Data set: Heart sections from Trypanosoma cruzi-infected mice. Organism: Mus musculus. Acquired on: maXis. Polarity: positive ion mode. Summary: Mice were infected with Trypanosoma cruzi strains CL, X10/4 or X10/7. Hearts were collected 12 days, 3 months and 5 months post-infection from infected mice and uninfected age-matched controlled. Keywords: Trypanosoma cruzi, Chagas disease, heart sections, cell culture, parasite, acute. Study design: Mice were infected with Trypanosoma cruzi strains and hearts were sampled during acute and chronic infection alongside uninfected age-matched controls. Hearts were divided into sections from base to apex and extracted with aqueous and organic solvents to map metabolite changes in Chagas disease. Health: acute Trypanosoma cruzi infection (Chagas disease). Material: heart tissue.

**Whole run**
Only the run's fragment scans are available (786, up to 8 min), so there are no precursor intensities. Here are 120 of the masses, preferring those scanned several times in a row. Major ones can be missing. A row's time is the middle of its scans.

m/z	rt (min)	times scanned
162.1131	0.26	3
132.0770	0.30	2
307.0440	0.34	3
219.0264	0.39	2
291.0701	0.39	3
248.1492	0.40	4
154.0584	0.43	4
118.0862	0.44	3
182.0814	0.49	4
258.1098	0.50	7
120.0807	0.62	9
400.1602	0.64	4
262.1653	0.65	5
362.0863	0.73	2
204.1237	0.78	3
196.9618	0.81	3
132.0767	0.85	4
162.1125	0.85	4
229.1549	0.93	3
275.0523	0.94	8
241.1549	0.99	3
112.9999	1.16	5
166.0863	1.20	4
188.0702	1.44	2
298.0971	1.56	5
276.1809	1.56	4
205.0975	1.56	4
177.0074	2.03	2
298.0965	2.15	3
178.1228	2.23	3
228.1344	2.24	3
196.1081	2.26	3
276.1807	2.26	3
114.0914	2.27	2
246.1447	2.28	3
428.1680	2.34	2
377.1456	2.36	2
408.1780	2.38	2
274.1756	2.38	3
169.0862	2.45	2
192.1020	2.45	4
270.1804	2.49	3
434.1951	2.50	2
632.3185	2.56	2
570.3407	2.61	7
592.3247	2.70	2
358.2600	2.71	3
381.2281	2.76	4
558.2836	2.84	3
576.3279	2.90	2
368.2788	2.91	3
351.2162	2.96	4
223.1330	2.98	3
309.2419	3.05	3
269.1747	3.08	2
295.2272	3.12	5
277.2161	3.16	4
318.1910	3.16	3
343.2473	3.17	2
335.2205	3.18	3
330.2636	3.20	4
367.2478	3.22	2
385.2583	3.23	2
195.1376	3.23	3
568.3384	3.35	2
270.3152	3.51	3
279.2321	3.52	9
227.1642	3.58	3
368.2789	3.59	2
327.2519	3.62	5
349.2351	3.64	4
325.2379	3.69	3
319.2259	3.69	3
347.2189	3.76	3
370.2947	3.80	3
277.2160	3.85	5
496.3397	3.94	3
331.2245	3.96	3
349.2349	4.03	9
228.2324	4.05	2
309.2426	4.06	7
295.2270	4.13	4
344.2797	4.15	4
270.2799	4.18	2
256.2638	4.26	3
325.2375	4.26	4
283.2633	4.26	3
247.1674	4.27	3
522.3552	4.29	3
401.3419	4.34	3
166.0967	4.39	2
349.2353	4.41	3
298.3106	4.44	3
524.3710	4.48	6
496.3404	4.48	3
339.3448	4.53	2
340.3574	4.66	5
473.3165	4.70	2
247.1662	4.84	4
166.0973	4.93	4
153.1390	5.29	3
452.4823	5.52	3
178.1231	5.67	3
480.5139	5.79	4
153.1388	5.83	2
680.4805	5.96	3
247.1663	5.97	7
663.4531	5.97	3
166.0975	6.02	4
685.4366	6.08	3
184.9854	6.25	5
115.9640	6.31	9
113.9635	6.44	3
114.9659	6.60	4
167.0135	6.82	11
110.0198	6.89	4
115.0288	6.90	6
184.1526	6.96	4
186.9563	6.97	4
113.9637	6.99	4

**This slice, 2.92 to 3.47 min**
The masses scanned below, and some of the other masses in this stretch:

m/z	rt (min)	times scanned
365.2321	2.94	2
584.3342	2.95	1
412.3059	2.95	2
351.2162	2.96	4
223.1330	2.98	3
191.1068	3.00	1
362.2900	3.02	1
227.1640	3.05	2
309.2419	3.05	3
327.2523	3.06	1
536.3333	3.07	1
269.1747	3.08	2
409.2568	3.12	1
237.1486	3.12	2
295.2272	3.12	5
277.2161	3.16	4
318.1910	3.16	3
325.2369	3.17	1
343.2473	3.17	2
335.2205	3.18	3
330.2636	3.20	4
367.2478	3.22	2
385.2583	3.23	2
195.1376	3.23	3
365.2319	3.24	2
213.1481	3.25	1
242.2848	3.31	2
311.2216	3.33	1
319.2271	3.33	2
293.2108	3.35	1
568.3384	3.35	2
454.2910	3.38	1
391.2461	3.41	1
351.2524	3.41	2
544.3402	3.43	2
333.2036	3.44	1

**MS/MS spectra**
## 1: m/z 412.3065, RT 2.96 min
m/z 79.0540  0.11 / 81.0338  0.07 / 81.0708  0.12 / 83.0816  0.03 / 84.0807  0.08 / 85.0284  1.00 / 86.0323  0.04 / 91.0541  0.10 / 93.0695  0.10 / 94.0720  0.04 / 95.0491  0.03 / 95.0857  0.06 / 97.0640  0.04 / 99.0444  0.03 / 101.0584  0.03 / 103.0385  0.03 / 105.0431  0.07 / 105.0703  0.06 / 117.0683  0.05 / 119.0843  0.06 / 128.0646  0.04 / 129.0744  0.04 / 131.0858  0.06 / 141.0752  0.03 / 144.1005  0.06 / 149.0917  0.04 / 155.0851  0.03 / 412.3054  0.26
Level 3: CAR 16:2;O | C23H41NO5 | [M+H]+.
Annotated peaks: 412.3054 = C23H42NO5+ (precursor); 131.0858 = C10H11+; 105.0703 = C8H9+; 95.0857 = C7H11+; 93.0695 = C7H9+; 91.0541 = C7H7+; 85.0284 = C4H5O2+; 84.0807 = C5H10N+; 81.0708 = C6H9+; 81.0338 = C5H5O+; 79.0540 = C6H7+

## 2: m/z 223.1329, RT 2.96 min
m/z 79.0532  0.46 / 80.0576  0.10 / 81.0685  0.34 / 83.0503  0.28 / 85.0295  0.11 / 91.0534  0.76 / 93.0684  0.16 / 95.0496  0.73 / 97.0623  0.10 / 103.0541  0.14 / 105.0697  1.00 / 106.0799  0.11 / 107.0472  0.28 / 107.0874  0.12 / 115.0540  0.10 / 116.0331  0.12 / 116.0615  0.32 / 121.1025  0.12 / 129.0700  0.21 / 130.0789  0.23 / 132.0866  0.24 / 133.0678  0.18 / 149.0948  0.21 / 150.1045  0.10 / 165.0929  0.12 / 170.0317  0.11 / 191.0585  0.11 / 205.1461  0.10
Ion formula C13H19O3+; adduct and structure open. Confidence 1.00.
Annotated peaks: 150.1045 = C10H14O+•; 129.0700 = C10H9+; 116.0615 = C9H8+•; 115.0540 = C9H7+; 105.0697 = C8H9+; 103.0541 = C8H7+; 95.0496 = C6H7O+; 91.0534 = C7H7+; 79.0532 = C6H7+

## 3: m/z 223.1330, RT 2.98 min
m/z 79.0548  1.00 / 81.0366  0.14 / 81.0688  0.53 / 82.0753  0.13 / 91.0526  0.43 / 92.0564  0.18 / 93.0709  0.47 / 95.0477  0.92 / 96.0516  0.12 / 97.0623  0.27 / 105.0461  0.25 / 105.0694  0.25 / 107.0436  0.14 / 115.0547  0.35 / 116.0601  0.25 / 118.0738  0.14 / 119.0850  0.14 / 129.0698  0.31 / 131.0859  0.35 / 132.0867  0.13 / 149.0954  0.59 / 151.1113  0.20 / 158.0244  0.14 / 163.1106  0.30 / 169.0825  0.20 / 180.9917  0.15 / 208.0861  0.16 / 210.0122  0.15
Ion formula C13H19O3+; adduct and structure open.

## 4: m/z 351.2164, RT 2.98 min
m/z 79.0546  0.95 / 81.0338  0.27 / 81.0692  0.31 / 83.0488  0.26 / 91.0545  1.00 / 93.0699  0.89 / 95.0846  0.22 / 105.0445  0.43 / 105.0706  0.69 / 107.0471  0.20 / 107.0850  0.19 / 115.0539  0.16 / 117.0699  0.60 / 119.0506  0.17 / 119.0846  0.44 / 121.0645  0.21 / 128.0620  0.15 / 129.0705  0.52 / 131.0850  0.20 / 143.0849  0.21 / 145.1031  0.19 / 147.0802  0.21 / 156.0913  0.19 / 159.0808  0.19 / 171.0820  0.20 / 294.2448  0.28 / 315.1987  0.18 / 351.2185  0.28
C20H31O5+; most likely C20H30O5 as [M+H]+. No structure assigned. Confidence 0.88.
Annotated peaks: 351.2185 = C20H31O5+ (precursor); 159.0808 = C11H11O+; 147.0802 = C10H11O+; 143.0849 = C11H11+; 131.0850 = C10H11+; 129.0705 = C10H9+; 128.0620 = C10H8+•; 121.0645 = C8H9O+; 119.0846 = C9H11+; 117.0699 = C9H9+; 115.0539 = C9H7+; 107.0850 = C8H11+; 105.0706 = C8H9+; 95.0846 = C7H11+; 93.0699 = C7H9+; 91.0545 = C7H7+; 83.0488 = C5H7O+; 81.0692 = C6H9+; 81.0338 = C5H5O+; 79.0546 = C6H7+

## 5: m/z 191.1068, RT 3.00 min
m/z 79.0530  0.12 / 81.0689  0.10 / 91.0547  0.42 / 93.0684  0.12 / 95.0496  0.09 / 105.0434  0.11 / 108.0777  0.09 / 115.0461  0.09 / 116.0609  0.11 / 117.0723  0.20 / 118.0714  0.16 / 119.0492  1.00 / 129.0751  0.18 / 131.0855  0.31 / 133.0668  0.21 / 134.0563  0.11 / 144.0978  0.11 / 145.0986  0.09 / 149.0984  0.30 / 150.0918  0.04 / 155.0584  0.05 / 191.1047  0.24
Ion formula C12H15O2+; adduct and structure open. Confidence 0.98.
Annotated peaks: 191.1047 = C12H15O2+ (precursor); 131.0855 = C10H11+ (loss of C2H4O2); 119.0492 = C8H7O+ (loss of C4H8O); 95.0496 = C6H7O+ (loss of C6H8O); 91.0547 = C7H7+; 81.0689 = C6H9+

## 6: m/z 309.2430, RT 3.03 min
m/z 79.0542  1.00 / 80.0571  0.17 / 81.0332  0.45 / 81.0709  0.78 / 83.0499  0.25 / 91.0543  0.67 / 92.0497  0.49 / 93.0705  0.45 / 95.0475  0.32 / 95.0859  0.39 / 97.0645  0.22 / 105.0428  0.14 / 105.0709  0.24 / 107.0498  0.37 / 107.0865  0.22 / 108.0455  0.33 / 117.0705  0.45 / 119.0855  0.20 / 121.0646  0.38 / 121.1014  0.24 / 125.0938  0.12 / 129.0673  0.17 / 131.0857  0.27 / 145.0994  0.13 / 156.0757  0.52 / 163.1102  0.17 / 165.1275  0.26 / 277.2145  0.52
Ion formula C19H33O3+; adduct and structure open. Confidence 0.94.
Annotated peaks: 277.2145 = C18H29O2+ (loss of CH4O); 165.1275 = C11H17O+; 131.0857 = C10H11+; 121.1014 = C9H13+; 121.0646 = C8H9O+; 119.0855 = C9H11+; 117.0705 = C9H9+; 107.0865 = C8H11+; 107.0498 = C7H7O+; 105.0709 = C8H9+; 97.0645 = C6H9O+; 95.0859 = C7H11+; 93.0705 = C7H9+; 91.0543 = C7H7+; 83.0499 = C5H7O+; 81.0709 = C6H9+; 81.0332 = C5H5O+; 79.0542 = C6H7+

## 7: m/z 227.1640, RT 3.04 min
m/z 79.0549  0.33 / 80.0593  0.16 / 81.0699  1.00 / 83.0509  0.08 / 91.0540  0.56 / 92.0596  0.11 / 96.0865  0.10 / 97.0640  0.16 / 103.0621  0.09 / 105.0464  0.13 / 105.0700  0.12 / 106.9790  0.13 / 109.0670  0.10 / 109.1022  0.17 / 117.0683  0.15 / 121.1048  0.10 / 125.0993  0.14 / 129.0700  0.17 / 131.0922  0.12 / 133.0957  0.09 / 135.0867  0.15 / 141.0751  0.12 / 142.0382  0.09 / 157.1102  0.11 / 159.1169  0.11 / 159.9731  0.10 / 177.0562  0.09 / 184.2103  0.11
Ion formula C13H23O3+; adduct and structure open. Confidence 0.96.
Annotated peaks: 159.1169 = C12H15+; 129.0700 = C10H9+; 105.0700 = C8H9+; 97.0640 = C6H9O+; 91.0540 = C7H7+; 81.0699 = C6H9+; 79.0549 = C6H7+

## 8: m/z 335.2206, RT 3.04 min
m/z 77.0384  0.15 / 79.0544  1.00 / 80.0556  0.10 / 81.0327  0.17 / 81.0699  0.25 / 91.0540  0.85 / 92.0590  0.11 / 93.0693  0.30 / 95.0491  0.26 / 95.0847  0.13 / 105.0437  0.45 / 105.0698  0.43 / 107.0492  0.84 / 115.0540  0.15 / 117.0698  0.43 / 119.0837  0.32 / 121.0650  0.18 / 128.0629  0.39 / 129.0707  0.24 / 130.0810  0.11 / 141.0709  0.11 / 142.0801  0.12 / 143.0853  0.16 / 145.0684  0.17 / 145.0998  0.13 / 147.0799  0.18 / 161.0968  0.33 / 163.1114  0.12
Ion formula C20H31O4+; adduct and structure open. Confidence 1.00.
Annotated peaks: 163.1114 = C11H15O+; 161.0968 = C11H13O+; 147.0799 = C10H11O+; 143.0853 = C11H11+; 129.0707 = C10H9+; 128.0629 = C10H8+•; 121.0650 = C8H9O+; 117.0698 = C9H9+; 115.0540 = C9H7+; 107.0492 = C7H7O+; 105.0698 = C8H9+; 95.0847 = C7H11+; 95.0491 = C6H7O+; 93.0693 = C7H9+; 91.0540 = C7H7+; 81.0699 = C6H9+; 81.0327 = C5H5O+; 79.0544 = C6H7+; 77.0384 = C6H5+

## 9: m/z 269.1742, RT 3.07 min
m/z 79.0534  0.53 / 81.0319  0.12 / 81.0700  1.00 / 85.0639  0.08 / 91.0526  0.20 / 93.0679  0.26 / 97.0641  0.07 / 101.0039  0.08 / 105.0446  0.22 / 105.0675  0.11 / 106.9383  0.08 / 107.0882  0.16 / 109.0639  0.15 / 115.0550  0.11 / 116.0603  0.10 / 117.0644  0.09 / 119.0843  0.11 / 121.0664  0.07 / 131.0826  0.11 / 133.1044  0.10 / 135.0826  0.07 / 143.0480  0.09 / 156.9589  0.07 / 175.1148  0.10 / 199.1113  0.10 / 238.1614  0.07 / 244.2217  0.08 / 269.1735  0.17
Ion formula C15H25O4+; adduct and structure open. Confidence 0.91.
Annotated peaks: 269.1735 = C15H25O4+ (precursor); 199.1113 = C14H15O+; 115.0550 = C9H7+; 109.0639 = C7H9O+; 97.0641 = C6H9O+; 85.0639 = C5H9O+; 81.0700 = C6H9+; 79.0534 = C6H7+

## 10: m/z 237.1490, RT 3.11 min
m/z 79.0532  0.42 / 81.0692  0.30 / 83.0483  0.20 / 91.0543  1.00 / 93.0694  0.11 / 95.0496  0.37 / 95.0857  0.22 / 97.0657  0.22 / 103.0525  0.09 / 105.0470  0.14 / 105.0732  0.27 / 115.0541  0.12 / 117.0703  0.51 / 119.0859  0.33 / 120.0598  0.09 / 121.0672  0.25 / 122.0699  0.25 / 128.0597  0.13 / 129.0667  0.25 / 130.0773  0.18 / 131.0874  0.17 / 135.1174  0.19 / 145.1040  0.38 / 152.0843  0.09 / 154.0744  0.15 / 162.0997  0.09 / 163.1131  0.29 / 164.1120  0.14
Ion formula C14H21O3+; adduct and structure open. Confidence 0.97.
Annotated peaks: 135.1174 = C10H15+; 130.0773 = C10H10+•; 119.0859 = C9H11+; 117.0703 = C9H9+; 115.0541 = C9H7+; 97.0657 = C6H9O+; 95.0857 = C7H11+; 95.0496 = C6H7O+; 93.0694 = C7H9+; 91.0543 = C7H7+; 83.0483 = C5H7O+; 81.0692 = C6H9+; 79.0532 = C6H7+

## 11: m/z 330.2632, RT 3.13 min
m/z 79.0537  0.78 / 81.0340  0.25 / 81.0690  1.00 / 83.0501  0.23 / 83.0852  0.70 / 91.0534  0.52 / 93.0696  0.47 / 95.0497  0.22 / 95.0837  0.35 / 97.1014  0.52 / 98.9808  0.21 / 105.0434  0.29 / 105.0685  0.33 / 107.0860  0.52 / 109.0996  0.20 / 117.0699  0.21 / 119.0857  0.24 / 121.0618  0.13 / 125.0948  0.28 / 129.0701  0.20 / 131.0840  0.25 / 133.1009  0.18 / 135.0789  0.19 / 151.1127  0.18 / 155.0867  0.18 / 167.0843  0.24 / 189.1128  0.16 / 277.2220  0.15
C18H36NO4+; most likely C18H32O4 as [M+NH4]+. No structure assigned. Confidence 0.95.
Annotated peaks: 189.1128 = C9H17O4+; 151.1127 = C10H15O+; 133.1009 = C10H13+; 129.0701 = C10H9+; 119.0857 = C9H11+; 117.0699 = C9H9+; 107.0860 = C8H11+; 97.1014 = C7H13+; 95.0497 = C6H7O+; 93.0696 = C7H9+; 91.0534 = C7H7+; 83.0852 = C6H11+; 83.0501 = C5H7O+; 81.0690 = C6H9+; 81.0340 = C5H5O+; 79.0537 = C6H7+

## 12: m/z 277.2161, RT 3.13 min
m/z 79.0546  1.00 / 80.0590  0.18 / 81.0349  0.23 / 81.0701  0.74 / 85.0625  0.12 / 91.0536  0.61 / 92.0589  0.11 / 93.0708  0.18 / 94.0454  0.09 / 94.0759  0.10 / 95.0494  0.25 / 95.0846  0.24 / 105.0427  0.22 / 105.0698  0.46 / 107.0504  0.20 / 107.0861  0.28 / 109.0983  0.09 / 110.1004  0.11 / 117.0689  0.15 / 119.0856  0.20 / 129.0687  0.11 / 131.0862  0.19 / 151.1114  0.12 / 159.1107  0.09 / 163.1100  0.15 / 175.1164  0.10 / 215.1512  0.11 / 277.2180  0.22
Elutes with scan 11, and together they fit one molecule, C18H32O4, as [M+NH4]+ there and [M+H-2H2O]+ here. So this ion is probably C18H29O2+.
Annotated peaks: 277.2180 = C18H29O2+ (precursor); 151.1114 = C10H15O+; 131.0862 = C10H11+; 119.0856 = C9H11+; 117.0689 = C9H9+; 107.0861 = C8H11+; 105.0698 = C8H9+; 95.0846 = C7H11+; 95.0494 = C6H7O+; 93.0708 = C7H9+; 91.0536 = C7H7+; 81.0701 = C6H9+; 79.0546 = C6H7+

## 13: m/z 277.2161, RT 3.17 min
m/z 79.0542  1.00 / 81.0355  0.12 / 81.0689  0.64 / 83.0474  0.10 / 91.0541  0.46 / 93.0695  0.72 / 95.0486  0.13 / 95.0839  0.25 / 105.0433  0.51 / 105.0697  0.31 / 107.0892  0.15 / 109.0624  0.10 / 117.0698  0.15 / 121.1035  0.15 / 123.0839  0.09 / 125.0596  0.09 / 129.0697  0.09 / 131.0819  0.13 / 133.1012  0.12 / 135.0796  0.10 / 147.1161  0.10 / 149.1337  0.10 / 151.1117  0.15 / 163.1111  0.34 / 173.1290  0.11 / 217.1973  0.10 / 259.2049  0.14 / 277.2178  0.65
Elutes with scan 11, and together they fit one molecule, C18H32O4, as [M+NH4]+ there and [M+H-2H2O]+ here. The ion is then C18H29O2+.
Annotated peaks: 277.2178 = C18H29O2+ (precursor); 259.2049 = C18H27O+ (loss of H2O); 163.1111 = C11H15O+; 151.1117 = C10H15O+; 147.1161 = C11H15+; 135.0796 = C9H11O+; 133.1012 = C10H13+; 129.0697 = C10H9+; 125.0596 = C7H9O2+; 117.0698 = C9H9+; 105.0697 = C8H9+; 95.0486 = C6H7O+; 93.0695 = C7H9+; 91.0541 = C7H7+; 81.0689 = C6H9+; 79.0542 = C6H7+

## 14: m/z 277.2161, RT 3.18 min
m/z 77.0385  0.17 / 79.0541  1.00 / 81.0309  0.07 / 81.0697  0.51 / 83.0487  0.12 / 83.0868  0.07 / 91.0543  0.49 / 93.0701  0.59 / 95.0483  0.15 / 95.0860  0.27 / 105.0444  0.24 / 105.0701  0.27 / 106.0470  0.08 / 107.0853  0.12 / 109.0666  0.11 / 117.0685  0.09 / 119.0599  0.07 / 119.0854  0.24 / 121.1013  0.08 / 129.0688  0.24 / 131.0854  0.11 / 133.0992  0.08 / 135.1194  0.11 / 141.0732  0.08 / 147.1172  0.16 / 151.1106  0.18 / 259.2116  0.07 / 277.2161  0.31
Elutes with scan 11, and together they fit one molecule, C18H32O4, as [M+NH4]+ there and [M+H-2H2O]+ here. That would make the ion C18H29O2+.
Annotated peaks: 277.2161 = C18H29O2+ (precursor); 147.1172 = C11H15+; 131.0854 = C10H11+; 121.1013 = C9H13+; 119.0854 = C9H11+; 107.0853 = C8H11+; 105.0701 = C8H9+; 95.0860 = C7H11+; 95.0483 = C6H7O+; 93.0701 = C7H9+; 91.0543 = C7H7+; 83.0487 = C5H7O+; 81.0697 = C6H9+; 79.0541 = C6H7+; 77.0385 = C6H5+

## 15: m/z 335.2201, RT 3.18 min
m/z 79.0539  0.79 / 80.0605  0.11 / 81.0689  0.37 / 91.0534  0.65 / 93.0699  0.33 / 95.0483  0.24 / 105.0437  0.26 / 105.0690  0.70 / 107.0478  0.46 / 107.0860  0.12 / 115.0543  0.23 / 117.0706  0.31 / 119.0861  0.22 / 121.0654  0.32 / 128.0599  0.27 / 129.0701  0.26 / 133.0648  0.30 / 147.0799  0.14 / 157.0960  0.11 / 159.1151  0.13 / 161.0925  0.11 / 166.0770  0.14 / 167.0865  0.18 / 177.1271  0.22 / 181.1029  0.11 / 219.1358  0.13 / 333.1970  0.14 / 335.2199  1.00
Elutes with scan 11, and together they fit one molecule, C18H32O4, as [M+NH4]+ there and [M+Na]+ here. Without that clue: Ion formula C20H31O4+; adduct and structure open. Confidence 1.00.
Annotated peaks: 335.2199 = C20H31O4+ (precursor); 177.1271 = C12H17O+; 167.0865 = C13H11+; 166.0770 = C13H10+•; 147.0799 = C10H11O+; 133.0648 = C9H9O+; 129.0701 = C10H9+; 121.0654 = C8H9O+; 119.0861 = C9H11+; 117.0706 = C9H9+; 115.0543 = C9H7+; 107.0860 = C8H11+; 105.0690 = C8H9+; 95.0483 = C6H7O+; 93.0699 = C7H9+; 91.0534 = C7H7+; 81.0689 = C6H9+; 79.0539 = C6H7+

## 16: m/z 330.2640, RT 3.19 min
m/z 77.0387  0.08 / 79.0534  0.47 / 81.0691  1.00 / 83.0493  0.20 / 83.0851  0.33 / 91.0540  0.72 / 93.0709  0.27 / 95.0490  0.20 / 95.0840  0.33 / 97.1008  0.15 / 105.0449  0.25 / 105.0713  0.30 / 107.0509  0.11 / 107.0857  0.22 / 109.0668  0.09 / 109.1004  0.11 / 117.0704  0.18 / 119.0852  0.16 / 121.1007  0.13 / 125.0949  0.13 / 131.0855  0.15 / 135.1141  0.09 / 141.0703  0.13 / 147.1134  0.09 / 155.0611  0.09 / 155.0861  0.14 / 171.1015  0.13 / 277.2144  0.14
C18H36NO4+; most likely C18H32O4 as [M+NH4]+. No structure assigned. Confidence 0.97.
Annotated peaks: 277.2144 = C18H29O2+ (loss of 2 H2O + NH3); 171.1015 = C9H15O3+; 155.0861 = C12H11+; 141.0703 = C11H9+; 131.0855 = C10H11+; 121.1007 = C9H13+; 119.0852 = C9H11+; 117.0704 = C9H9+; 109.1004 = C8H13+; 107.0857 = C8H11+; 97.1008 = C7H13+; 95.0490 = C6H7O+; 91.0540 = C7H7+; 83.0851 = C6H11+; 83.0493 = C5H7O+; 81.0691 = C6H9+; 79.0534 = C6H7+; 77.0387 = C6H5+

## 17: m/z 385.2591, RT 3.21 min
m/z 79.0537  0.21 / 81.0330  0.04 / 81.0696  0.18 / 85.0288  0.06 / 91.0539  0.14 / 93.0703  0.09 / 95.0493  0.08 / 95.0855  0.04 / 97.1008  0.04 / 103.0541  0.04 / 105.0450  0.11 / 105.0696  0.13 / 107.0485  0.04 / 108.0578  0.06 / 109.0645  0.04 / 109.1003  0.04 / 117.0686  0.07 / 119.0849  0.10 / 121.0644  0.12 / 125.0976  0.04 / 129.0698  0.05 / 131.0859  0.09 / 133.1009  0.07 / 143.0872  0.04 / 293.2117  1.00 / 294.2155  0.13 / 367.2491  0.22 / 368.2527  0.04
C21H37O6+; most likely C21H36O6 as [M+H]+. No structure assigned. Confidence 0.89.
Annotated peaks: 367.2491 = C21H35O5+ (loss of H2O); 293.2117 = C18H29O3+ (loss of C3H8O3); 133.1009 = C10H13+; 131.0859 = C10H11+; 129.0698 = C10H9+; 121.0644 = C8H9O+; 119.0849 = C9H11+; 107.0485 = C7H7O+; 105.0696 = C8H9+; 95.0855 = C7H11+; 95.0493 = C6H7O+; 93.0703 = C7H9+; 91.0539 = C7H7+; 85.0288 = C4H5O2+; 81.0696 = C6H9+; 81.0330 = C5H5O+; 79.0537 = C6H7+

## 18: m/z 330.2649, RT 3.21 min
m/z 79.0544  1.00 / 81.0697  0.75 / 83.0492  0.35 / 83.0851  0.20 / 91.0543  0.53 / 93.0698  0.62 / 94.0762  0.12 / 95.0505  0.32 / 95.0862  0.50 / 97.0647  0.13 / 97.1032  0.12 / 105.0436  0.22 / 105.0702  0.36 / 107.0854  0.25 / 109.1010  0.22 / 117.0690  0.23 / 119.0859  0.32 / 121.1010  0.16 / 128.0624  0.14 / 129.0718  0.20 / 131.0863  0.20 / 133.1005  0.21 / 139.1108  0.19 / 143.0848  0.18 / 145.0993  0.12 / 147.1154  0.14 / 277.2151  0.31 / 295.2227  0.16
C18H36NO4+; most likely C18H32O4 as [M+NH4]+. No structure assigned. Confidence 0.97.
Annotated peaks: 277.2151 = C18H29O2+ (loss of 2 H2O + NH3); 143.0848 = C11H11+; 139.1108 = C9H15O+; 133.1005 = C10H13+; 131.0863 = C10H11+; 128.0624 = C10H8+•; 121.1010 = C9H13+; 119.0859 = C9H11+; 117.0690 = C9H9+; 109.1010 = C8H13+; 107.0854 = C8H11+; 105.0702 = C8H9+; 97.0647 = C6H9O+; 95.0862 = C7H11+; 93.0698 = C7H9+; 91.0543 = C7H7+; 83.0851 = C6H11+; 83.0492 = C5H7O+; 81.0697 = C6H9+; 79.0544 = C6H7+

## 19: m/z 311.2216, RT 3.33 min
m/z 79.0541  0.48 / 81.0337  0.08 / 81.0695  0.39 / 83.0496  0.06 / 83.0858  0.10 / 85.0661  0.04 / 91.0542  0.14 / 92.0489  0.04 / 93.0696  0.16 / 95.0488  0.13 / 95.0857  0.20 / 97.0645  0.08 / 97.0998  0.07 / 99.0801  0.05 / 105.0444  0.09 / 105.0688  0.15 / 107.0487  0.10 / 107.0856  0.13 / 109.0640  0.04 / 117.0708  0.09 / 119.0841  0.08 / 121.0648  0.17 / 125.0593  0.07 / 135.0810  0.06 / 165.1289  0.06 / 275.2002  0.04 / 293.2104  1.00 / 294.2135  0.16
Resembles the [M+H]+ spectrum of 8-[3-oxo-2-[(E)-pent-2-enyl]cyclopenten-1-yl]octanoic acid (CCC=CCC1=C(CCCCCCCC(=O)O)CCC1=O, m/z 293.2111); the precursor differs by +H2O. Ion formula C18H31O4+. The scaffold is a hypothesis.
Annotated peaks: 293.2104 = C18H29O3+ (loss of H2O); 275.2002 = C18H27O2+ (loss of 2 H2O); 135.0810 = C9H11O+; 125.0593 = C7H9O2+; 121.0648 = C8H9O+; 117.0708 = C9H9+; 109.0640 = C7H9O+; 107.0856 = C8H11+; 107.0487 = C7H7O+; 99.0801 = C6H11O+; 97.0645 = C6H9O+; 95.0857 = C7H11+; 95.0488 = C6H7O+; 93.0696 = C7H9+; 91.0542 = C7H7+; 81.0695 = C6H9+; 79.0541 = C6H7+

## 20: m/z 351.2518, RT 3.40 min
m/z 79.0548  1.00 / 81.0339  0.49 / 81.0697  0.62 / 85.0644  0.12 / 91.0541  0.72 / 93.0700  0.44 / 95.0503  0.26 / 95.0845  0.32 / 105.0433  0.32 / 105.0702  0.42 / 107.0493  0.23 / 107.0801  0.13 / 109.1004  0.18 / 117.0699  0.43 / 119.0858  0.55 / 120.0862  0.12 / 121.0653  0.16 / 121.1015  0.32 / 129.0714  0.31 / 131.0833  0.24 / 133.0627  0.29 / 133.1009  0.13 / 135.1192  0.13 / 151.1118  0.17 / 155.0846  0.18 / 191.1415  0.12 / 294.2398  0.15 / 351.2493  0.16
Ion formula C21H35O4+; adduct and structure open. Confidence 1.00.
Annotated peaks: 351.2493 = C21H35O4+ (precursor); 155.0846 = C12H11+; 151.1118 = C10H15O+; 133.1009 = C10H13+; 121.1015 = C9H13+; 121.0653 = C8H9O+; 119.0858 = C9H11+; 117.0699 = C9H9+; 109.1004 = C8H13+; 107.0493 = C7H7O+; 105.0702 = C8H9+; 95.0845 = C7H11+; 93.0700 = C7H9+; 91.0541 = C7H7+; 85.0644 = C5H9O+; 81.0697 = C6H9+; 81.0339 = C5H5O+; 79.0548 = C6H7+

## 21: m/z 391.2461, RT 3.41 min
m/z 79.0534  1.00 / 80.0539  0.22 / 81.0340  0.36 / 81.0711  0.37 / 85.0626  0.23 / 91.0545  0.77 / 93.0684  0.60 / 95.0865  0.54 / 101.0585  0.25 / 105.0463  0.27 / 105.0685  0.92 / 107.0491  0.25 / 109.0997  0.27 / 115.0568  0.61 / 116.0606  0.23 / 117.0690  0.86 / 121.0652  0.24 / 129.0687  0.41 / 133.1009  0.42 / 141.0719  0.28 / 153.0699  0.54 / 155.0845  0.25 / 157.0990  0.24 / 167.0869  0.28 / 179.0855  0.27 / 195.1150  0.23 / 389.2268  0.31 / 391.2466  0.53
Ion formula C23H35O5+; adduct and structure open.

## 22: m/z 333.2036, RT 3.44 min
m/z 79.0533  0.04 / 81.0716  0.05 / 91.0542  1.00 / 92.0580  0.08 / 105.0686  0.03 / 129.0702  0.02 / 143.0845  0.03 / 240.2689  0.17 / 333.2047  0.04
C18H30NaO4+; most likely C18H30O4 as [M+Na]+. No structure assigned. Confidence 0.95.
Annotated peaks: 333.2047 = C18H30NaO4+ (precursor); 91.0542 = C7H7+

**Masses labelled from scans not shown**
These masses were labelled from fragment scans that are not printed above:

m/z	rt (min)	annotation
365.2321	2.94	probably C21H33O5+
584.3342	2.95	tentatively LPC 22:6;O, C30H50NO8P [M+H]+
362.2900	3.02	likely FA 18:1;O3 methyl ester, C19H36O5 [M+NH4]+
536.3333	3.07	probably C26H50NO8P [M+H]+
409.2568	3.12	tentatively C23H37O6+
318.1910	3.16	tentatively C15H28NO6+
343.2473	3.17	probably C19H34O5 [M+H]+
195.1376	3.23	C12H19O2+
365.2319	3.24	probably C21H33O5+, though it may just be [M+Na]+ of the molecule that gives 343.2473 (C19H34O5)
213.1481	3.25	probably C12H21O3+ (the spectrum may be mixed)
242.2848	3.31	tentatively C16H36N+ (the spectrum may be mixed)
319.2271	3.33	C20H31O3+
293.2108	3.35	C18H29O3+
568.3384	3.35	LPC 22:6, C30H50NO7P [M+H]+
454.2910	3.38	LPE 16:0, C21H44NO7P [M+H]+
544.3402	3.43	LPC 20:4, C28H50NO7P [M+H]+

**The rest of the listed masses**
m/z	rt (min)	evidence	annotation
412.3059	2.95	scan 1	CAR 16:2;O, C23H41NO5 [M+H]+
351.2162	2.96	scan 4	probably C20H30O5 [M+H]+
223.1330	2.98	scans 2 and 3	C13H19O3+
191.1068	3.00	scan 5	C12H15O2+
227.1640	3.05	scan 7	C13H23O3+
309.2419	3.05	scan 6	C19H33O3+
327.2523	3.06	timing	probably [M+H-H2O]+ of the molecule that gives 362.2900 (likely FA 18:1;O3 methyl ester)
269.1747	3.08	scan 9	C15H25O4+
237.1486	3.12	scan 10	C14H21O3+
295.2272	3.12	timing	probably [M+H-H2O]+ of the molecule that gives 330.2636 (C18H32O4)
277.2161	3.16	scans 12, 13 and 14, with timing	probably [M+H-2H2O]+ of the molecule that gives 330.2636 (C18H32O4)
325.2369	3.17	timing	probably [M+H-H2O]+ of the molecule that gives 343.2473 (C19H34O5)
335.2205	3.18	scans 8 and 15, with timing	C20H31O4+, though it may just be [M+Na]+ of the molecule that gives 330.2636 (C18H32O4)
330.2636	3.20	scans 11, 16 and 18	probably C18H32O4 [M+NH4]+
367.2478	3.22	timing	probably [M+H-H2O]+ of the molecule that gives 385.2583 (C21H36O6)
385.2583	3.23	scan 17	probably C21H36O6 [M+H]+
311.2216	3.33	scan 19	C18H31O4+
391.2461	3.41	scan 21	probably C23H35O5+
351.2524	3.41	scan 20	C21H35O4+
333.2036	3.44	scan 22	probably C18H30O4 [M+Na]+

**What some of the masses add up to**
- At 3.02 min, 2 masses probably come from one molecule, likely FA 18:1;O3 methyl ester (C19H36O5): 362.2900 [M+NH4]+ and 327.2523 [M+H-H2O]+.
- At 3.17 min, 2 masses probably come from one molecule, C19H34O5: 343.2473 [M+H]+ and 325.2369 [M+H-H2O]+.
- At 3.20 min, 3 masses probably come from one molecule, C18H32O4: 330.2636 [M+NH4]+, 295.2272 [M+H-H2O]+ and 277.2161 [M+H-2H2O]+.
- At 3.23 min, 2 masses probably come from one molecule, C21H36O6: 385.2583 [M+H]+ and 367.2478 [M+H-H2O]+.